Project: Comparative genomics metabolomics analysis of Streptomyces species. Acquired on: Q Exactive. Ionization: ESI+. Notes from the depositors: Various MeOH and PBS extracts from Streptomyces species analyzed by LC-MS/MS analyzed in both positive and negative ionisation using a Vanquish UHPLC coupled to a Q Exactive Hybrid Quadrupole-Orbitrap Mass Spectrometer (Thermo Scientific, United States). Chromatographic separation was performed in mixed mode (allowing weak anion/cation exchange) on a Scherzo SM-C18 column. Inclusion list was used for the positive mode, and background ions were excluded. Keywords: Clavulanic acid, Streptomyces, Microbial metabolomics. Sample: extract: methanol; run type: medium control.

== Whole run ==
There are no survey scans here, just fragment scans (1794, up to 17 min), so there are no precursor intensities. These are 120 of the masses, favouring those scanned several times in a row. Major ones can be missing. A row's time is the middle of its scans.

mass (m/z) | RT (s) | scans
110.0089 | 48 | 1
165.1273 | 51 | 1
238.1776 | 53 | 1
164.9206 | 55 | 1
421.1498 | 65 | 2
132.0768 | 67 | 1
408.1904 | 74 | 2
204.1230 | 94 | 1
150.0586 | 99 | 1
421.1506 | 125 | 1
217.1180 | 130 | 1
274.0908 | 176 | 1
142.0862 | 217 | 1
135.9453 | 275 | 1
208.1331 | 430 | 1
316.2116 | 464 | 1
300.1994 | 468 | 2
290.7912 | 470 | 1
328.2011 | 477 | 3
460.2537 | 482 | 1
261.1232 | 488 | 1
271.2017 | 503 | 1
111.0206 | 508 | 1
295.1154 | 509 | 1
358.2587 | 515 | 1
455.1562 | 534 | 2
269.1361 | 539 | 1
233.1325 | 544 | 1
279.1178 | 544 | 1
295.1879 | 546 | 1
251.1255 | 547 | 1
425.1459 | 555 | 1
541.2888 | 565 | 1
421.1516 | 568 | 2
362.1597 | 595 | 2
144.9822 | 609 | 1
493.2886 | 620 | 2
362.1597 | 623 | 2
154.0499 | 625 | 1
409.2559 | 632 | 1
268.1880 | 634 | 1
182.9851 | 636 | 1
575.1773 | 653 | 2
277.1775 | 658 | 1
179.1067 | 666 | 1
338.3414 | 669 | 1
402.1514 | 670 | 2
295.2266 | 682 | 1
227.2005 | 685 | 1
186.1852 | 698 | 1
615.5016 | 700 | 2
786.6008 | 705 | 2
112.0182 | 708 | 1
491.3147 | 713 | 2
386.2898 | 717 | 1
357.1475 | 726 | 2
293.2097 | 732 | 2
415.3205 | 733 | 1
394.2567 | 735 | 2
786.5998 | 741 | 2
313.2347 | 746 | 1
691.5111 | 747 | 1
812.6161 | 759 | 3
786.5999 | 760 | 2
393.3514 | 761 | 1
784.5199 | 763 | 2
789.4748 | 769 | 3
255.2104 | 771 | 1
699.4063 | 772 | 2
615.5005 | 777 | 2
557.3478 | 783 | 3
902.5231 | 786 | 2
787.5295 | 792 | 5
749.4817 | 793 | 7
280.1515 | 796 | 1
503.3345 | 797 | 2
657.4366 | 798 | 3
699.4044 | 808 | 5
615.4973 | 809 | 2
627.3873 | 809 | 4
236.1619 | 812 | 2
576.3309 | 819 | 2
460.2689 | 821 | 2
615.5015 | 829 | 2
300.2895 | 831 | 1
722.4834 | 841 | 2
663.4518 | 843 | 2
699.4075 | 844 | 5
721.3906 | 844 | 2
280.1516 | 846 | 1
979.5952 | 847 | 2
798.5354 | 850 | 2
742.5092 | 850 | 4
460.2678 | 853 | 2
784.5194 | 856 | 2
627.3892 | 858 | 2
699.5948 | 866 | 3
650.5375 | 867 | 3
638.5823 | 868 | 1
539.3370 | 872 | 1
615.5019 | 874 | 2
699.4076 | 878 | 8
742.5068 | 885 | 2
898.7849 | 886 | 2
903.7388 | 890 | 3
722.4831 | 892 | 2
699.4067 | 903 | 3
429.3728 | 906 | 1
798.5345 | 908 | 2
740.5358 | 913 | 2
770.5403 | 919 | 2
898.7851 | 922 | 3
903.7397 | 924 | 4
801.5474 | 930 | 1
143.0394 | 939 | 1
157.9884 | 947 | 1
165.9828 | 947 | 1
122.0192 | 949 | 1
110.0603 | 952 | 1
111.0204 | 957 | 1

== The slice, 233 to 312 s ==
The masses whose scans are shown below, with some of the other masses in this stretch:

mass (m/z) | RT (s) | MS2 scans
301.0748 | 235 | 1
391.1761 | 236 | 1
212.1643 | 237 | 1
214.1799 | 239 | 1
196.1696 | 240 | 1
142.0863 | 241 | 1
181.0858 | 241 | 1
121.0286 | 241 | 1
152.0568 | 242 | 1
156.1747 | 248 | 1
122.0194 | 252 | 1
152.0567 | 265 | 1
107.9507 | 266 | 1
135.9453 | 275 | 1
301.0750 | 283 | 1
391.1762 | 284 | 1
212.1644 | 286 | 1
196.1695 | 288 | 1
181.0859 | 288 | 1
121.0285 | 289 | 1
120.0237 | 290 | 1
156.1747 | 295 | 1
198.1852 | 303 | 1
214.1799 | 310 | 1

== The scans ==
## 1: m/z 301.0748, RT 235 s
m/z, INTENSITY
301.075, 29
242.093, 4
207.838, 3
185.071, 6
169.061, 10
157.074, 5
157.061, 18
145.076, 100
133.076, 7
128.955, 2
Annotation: Small ions: 145.076 C9H9N2+, 133.076 C8H9N2+.

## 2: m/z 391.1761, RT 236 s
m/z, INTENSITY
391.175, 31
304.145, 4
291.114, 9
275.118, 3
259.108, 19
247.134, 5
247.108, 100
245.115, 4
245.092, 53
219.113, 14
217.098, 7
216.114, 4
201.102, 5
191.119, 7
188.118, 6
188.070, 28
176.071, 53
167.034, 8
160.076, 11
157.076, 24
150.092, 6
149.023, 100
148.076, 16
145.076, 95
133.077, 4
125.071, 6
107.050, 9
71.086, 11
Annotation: Best ion formula, uncertain: C22H23N4O3+. Estimated probability 0.63.
Assigned peaks:
  m/z 71.086 C5H11+
  m/z 107.050 C7H7O+
  m/z 125.071 C6H9N2O+
  m/z 145.076 C9H9N2+
  m/z 148.076 C9H10NO+
  m/z 149.023 C8H5O3+
  m/z 150.092 C9H12NO+
  m/z 157.076 C10H9N2+
  m/z 160.076 C10H10NO+
  m/z 176.071 C10H10NO2+
  m/z 188.070 C11H10NO2+
  m/z 188.118 C11H14N3+
  m/z 191.119 C11H15N2O+
  m/z 201.102 C12H13N2O+
  m/z 217.098 C12H13N2O2+
  m/z 219.113 C12H15N2O2+
  m/z 245.092 C13H13N2O3+
  m/z 247.108 C13H15N2O3+
  m/z 247.134 C15H19O3+
  m/z 259.108 C14H15N2O3+
  m/z 291.114 C18H15N2O2+
  m/z 304.145 C19H18N3O+ loss of C3H5NO2
  m/z 391.175 C22H23N4O3+ (precursor)

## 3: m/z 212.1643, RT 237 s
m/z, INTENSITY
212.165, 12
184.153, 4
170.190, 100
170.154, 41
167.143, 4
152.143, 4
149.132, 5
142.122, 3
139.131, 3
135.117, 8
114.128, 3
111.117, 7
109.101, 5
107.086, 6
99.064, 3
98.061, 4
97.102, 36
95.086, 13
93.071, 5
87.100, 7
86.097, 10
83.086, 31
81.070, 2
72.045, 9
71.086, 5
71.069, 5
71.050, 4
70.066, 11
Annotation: Best ion formula, uncertain: C12H22NO2+. Estimated probability 0.81.
Assigned peaks:
  m/z 70.066 C4H8N+
  m/z 71.086 C5H11+
  m/z 72.045 C3H6NO+
  m/z 83.086 C6H11+
  m/z 86.097 C5H12N+
  m/z 93.071 C7H9+
  m/z 95.086 C7H11+
  m/z 97.102 C7H13+
  m/z 98.061 C5H8NO+
  m/z 107.086 C8H11+
  m/z 109.101 C8H13+
  m/z 111.117 C8H15+
  m/z 135.117 C10H15+ loss of C2H7NO2
  m/z 149.132 C11H17+ loss of CH5NO2
  m/z 167.143 C11H19O+ loss of CH3NO
  m/z 170.154 C10H20NO+ loss of C2H2O
  m/z 212.165 C12H22NO2+ (precursor)

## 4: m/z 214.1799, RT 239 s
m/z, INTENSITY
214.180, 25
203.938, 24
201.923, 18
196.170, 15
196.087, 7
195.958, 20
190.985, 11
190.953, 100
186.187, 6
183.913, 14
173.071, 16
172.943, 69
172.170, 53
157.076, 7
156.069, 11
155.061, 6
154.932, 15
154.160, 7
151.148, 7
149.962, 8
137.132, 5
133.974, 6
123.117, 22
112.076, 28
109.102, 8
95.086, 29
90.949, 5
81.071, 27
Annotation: Best ion formula, uncertain: C12H24NO2+. Some main peaks are unassigned, so the spectrum may be mixed.

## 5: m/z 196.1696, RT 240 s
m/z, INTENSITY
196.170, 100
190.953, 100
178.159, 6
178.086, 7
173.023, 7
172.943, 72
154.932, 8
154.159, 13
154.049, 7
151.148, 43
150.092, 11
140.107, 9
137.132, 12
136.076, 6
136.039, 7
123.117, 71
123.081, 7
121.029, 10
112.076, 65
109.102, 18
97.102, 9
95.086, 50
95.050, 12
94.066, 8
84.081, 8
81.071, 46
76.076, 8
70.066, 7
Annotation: Best ion formula, uncertain: C12H22NO+. Estimated probability 0.89.
Assigned peaks:
  m/z 70.066 C4H8N+
  m/z 76.076 C3H10NO+
  m/z 81.071 C6H9+
  m/z 84.081 C5H10N+
  m/z 94.066 C6H8N+
  m/z 95.050 C6H7O+
  m/z 95.086 C7H11+
  m/z 97.102 C7H13+ loss of C5H9NO
  m/z 109.102 C8H13+ loss of C4H9NO
  m/z 112.076 C6H10NO+ loss of C6H12
  m/z 123.081 C8H11O+ loss of C4H11N
  m/z 123.117 C9H15+ loss of C3H7NO
  m/z 137.132 C10H17+ loss of C2H5NO
  m/z 140.107 C8H14NO+ loss of C4H8
  m/z 151.148 C11H19+ loss of CH3NO
  m/z 154.159 C10H20N+ loss of C2H2O
  m/z 178.159 C12H20N+ loss of H2O
  m/z 196.170 C12H22NO+ (precursor)

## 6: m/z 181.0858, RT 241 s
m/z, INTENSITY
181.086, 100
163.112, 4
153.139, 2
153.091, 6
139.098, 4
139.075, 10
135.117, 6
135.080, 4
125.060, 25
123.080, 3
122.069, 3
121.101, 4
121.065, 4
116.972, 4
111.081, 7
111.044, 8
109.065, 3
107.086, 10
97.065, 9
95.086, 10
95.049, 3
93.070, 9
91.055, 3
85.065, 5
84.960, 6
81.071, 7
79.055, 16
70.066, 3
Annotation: Precursor loses CO to 153.091, C2H2O to 139.075, C2H2O3 to 107.086, C3H2O3 to 95.086. Small ions: 135.080 C9H11O+, 125.060 C7H9O2+, 123.080 C8H11O+, 121.101 C9H13+, 121.065 C8H9O+, 111.081 C7H11O+, 111.044 C6H7O2+, 109.065 C7H9O+, 107.086 C8H11+, 97.065 C6H9O+, 95.086 C7H11+, 95.049 C6H7O+, 93.070 C7H9+, 91.055 C7H7+, 85.065 C5H9O+, 70.066 C4H8N+.

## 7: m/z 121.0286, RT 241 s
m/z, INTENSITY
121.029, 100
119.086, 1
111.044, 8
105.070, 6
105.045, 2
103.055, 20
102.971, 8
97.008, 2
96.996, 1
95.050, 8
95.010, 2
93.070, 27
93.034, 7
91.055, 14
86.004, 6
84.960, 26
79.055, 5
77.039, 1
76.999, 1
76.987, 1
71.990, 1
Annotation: The ion is C7H5O2+. May be an in-source fragment.

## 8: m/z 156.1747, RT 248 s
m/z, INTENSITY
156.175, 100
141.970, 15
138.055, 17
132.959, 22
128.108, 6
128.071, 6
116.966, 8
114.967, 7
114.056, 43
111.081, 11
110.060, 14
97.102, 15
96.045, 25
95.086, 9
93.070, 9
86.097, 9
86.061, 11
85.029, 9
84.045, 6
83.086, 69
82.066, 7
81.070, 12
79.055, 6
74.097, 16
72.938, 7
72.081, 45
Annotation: The ion is C10H22N+.

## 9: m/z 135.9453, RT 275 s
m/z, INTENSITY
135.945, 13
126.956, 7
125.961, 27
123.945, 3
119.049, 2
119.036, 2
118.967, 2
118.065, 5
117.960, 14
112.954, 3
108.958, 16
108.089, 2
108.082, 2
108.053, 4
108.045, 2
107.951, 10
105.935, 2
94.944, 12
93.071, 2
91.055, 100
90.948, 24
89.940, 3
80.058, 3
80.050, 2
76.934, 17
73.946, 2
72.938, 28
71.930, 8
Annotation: Likely inorganic or metal-containing ion. Estimated probability 0.80.

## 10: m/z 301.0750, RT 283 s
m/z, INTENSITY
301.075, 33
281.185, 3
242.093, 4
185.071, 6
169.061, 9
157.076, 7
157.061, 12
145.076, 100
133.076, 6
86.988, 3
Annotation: Small ions: 145.076 C9H9N2+, 133.076 C8H9N2+.

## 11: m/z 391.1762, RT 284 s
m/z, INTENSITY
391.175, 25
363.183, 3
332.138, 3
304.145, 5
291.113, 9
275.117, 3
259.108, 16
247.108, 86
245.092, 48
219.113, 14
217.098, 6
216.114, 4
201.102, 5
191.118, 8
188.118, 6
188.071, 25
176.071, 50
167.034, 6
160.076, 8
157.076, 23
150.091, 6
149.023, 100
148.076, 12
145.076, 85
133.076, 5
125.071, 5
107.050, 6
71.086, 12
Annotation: Best ion formula, uncertain: C22H23N4O3+. Estimated probability 0.63.
Assigned peaks:
  m/z 71.086 C5H11+
  m/z 107.050 C7H7O+
  m/z 125.071 C6H9N2O+
  m/z 133.076 C8H9N2+
  m/z 145.076 C9H9N2+
  m/z 148.076 C9H10NO+
  m/z 149.023 C8H5O3+
  m/z 150.091 C9H12NO+
  m/z 157.076 C10H9N2+
  m/z 160.076 C10H10NO+
  m/z 176.071 C10H10NO2+
  m/z 188.071 C11H10NO2+
  m/z 188.118 C11H14N3+
  m/z 191.118 C11H15N2O+
  m/z 201.102 C12H13N2O+
  m/z 216.114 C12H14N3O+
  m/z 217.098 C12H13N2O2+
  m/z 219.113 C12H15N2O2+
  m/z 245.092 C13H13N2O3+
  m/z 247.108 C13H15N2O3+
  m/z 259.108 C14H15N2O3+
  m/z 291.113 C18H15N2O2+
  m/z 304.145 C19H18N3O+ loss of C3H5NO2
  m/z 391.175 C22H23N4O3+ (precursor)

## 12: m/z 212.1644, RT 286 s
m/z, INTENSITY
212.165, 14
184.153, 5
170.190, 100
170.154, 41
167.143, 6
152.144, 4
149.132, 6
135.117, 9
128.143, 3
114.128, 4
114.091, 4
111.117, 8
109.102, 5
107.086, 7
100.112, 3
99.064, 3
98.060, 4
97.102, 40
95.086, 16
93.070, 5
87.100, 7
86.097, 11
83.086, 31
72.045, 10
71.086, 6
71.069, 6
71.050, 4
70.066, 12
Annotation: Best ion formula, uncertain: C12H22NO2+. Estimated probability 0.81.
Assigned peaks:
  m/z 70.066 C4H8N+
  m/z 71.050 C4H7O+
  m/z 71.086 C5H11+
  m/z 72.045 C3H6NO+
  m/z 83.086 C6H11+
  m/z 86.097 C5H12N+
  m/z 93.070 C7H9+
  m/z 95.086 C7H11+
  m/z 97.102 C7H13+
  m/z 98.060 C5H8NO+
  m/z 107.086 C8H11+
  m/z 109.102 C8H13+
  m/z 111.117 C8H15+
  m/z 135.117 C10H15+ loss of C2H7NO2
  m/z 149.132 C11H17+ loss of CH5NO2
  m/z 152.144 C10H18N+ loss of C2H4O2
  m/z 167.143 C11H19O+ loss of CH3NO
  m/z 170.154 C10H20NO+ loss of C2H2O
  m/z 212.165 C12H22NO2+ (precursor)

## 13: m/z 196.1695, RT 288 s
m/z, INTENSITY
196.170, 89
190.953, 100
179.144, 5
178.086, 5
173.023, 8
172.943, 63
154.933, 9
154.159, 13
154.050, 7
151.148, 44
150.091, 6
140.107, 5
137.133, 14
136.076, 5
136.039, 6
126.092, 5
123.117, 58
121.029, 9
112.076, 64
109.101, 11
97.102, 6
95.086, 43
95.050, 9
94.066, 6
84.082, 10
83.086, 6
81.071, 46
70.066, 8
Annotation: Best ion formula, uncertain: C12H22NO+. Estimated probability 0.89.
Assigned peaks:
  m/z 70.066 C4H8N+
  m/z 81.071 C6H9+
  m/z 83.086 C6H11+
  m/z 84.082 C5H10N+
  m/z 94.066 C6H8N+
  m/z 95.050 C6H7O+
  m/z 95.086 C7H11+
  m/z 97.102 C7H13+ loss of C5H9NO
  m/z 109.101 C8H13+ loss of C4H9NO
  m/z 112.076 C6H10NO+ loss of C6H12
  m/z 123.117 C9H15+ loss of C3H7NO
  m/z 126.092 C7H12NO+ loss of C5H10
  m/z 137.133 C10H17+ loss of C2H5NO
  m/z 140.107 C8H14NO+ loss of C4H8
  m/z 151.148 C11H19+ loss of CH3NO
  m/z 154.159 C10H20N+ loss of C2H2O
  m/z 179.144 C12H19O+ loss of NH3
  m/z 196.170 C12H22NO+ (precursor)

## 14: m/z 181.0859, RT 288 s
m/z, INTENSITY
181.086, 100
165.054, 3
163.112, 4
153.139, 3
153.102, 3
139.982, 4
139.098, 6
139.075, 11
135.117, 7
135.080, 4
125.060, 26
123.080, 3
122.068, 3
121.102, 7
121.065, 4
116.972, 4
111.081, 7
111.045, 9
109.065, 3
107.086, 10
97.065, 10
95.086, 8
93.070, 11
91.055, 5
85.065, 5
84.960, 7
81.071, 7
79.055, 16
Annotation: Likely formula C10H12O3 ([M+H]+, ion C10H13O3+). Estimated probability 0.75.
Assigned peaks:
  m/z 79.055 C6H7+
  m/z 81.071 C6H9+
  m/z 85.065 C5H9O+ loss of C5H4O2
  m/z 91.055 C7H7+ loss of C3H6O3
  m/z 93.070 C7H9+ loss of C3H4O3
  m/z 95.086 C7H11+ loss of C3H2O3
  m/z 97.065 C6H9O+ loss of C4H4O2
  m/z 107.086 C8H11+ loss of C2H2O3
  m/z 109.065 C7H9O+ loss of C3H4O2
  m/z 111.045 C6H7O2+ loss of C4H6O
  m/z 111.081 C7H11O+ loss of C3H2O2
  m/z 121.065 C8H9O+ loss of C2H4O2
  m/z 123.080 C8H11O+ loss of C2H2O2
  m/z 125.060 C7H9O2+ loss of C3H4O
  m/z 135.080 C9H11O+ loss of CH2O2
  m/z 139.075 C8H11O2+ loss of C2H2O
  m/z 165.054 C9H9O3+ loss of CH4
  m/z 181.086 C10H13O3+ (precursor)
Chance of each structure for C10H12O3 [M+H]+:
  Anisyl acetate, COc1ccc(COC(C)=O)cc1 (0.13)
  Ethyl (R)-(-)-mandelate, CCOC(=O)C(O)c1ccccc1 (0.12)
  not listed (0.75)

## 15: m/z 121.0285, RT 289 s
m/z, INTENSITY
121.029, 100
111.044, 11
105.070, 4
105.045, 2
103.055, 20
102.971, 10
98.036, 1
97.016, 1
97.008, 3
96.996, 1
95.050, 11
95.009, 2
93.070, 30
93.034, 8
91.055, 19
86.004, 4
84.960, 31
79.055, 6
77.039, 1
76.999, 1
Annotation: Best ion formula, uncertain: C7H5O2+. Another ion of the same compound would help confirm this.

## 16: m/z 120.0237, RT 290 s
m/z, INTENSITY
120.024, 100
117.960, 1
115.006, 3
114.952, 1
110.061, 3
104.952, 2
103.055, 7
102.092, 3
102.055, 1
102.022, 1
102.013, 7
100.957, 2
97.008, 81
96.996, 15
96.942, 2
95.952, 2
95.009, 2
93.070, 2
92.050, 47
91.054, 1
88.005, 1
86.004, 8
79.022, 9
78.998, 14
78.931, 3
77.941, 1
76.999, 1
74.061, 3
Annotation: No confident match or formula.

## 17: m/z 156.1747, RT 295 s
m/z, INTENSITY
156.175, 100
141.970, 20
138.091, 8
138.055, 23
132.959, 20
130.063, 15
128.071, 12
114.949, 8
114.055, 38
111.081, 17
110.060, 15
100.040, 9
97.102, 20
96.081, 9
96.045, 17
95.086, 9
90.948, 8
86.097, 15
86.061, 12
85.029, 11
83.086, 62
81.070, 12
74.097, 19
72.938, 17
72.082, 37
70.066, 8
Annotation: The ion is C10H22N+.

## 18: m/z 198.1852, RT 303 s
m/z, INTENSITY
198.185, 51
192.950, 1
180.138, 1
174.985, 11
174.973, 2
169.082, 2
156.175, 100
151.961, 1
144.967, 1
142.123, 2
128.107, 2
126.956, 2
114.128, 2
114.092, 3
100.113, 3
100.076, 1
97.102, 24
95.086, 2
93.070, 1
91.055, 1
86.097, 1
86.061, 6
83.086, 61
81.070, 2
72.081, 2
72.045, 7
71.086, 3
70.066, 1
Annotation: Likely formula C12H23NO ([M+H]+, ion C12H24NO+). Estimated probability 0.86.
Assigned peaks:
  m/z 72.045 C3H6NO+
  m/z 83.086 C6H11+
  m/z 86.061 C4H8NO+
  m/z 97.102 C7H13+
  m/z 156.175 C10H22N+ loss of C2H2O
  m/z 198.185 C12H24NO+ (precursor)

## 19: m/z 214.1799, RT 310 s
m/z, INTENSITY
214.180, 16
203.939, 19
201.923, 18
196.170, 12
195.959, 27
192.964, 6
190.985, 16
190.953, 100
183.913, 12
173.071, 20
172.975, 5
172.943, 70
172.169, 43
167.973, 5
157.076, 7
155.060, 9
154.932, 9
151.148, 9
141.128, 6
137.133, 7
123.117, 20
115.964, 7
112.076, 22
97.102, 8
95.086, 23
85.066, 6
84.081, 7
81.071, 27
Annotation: Best ion formula, uncertain: C12H24NO2+. Some main peaks are unassigned, so the spectrum may be mixed.

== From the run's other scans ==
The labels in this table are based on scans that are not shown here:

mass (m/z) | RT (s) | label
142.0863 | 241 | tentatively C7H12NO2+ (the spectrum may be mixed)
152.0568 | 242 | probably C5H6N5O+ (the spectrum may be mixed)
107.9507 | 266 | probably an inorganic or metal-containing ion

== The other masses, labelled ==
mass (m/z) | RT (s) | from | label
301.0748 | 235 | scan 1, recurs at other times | unknown (perhaps background, or a peak's tail)
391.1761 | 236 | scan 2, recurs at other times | tentatively C22H23N4O3+ (perhaps background, or a peak's tail)
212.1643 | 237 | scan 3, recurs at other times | tentatively C12H22NO2+ (perhaps background, or a peak's tail)
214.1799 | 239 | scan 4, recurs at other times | tentatively C12H24NO2+ (the spectrum may be mixed) (perhaps background, or a peak's tail)
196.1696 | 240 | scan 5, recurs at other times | tentatively C12H22NO+ (perhaps background, or a peak's tail)
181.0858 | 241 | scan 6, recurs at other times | unknown (perhaps background, or a peak's tail)
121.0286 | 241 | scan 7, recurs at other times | probably C7H5O2+ (perhaps background, or a peak's tail)
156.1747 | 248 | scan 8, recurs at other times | probably C10H22N+ (perhaps background, or a peak's tail)
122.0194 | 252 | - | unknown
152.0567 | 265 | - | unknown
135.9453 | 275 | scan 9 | probably an inorganic or metal-containing ion
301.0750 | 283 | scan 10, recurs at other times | unknown (perhaps background, or a peak's tail)
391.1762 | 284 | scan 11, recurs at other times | tentatively C22H23N4O3+ (perhaps background, or a peak's tail)
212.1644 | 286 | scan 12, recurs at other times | tentatively C12H22NO2+ (perhaps background, or a peak's tail)
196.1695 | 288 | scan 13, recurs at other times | tentatively C12H22NO+ (perhaps background, or a peak's tail)
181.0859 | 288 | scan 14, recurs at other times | probably C10H12O3 [M+H]+ (perhaps background, or a peak's tail)
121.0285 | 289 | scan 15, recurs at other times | tentatively C7H5O2+ (perhaps background, or a peak's tail)
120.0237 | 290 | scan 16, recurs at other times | unknown (perhaps background, or a peak's tail)
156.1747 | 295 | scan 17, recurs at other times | probably C10H22N+ (perhaps background, or a peak's tail)
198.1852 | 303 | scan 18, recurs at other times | probably C12H23NO [M+H]+ (perhaps background, or a peak's tail)
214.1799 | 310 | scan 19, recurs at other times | tentatively C12H24NO2+ (the spectrum may be mixed) (perhaps background, or a peak's tail)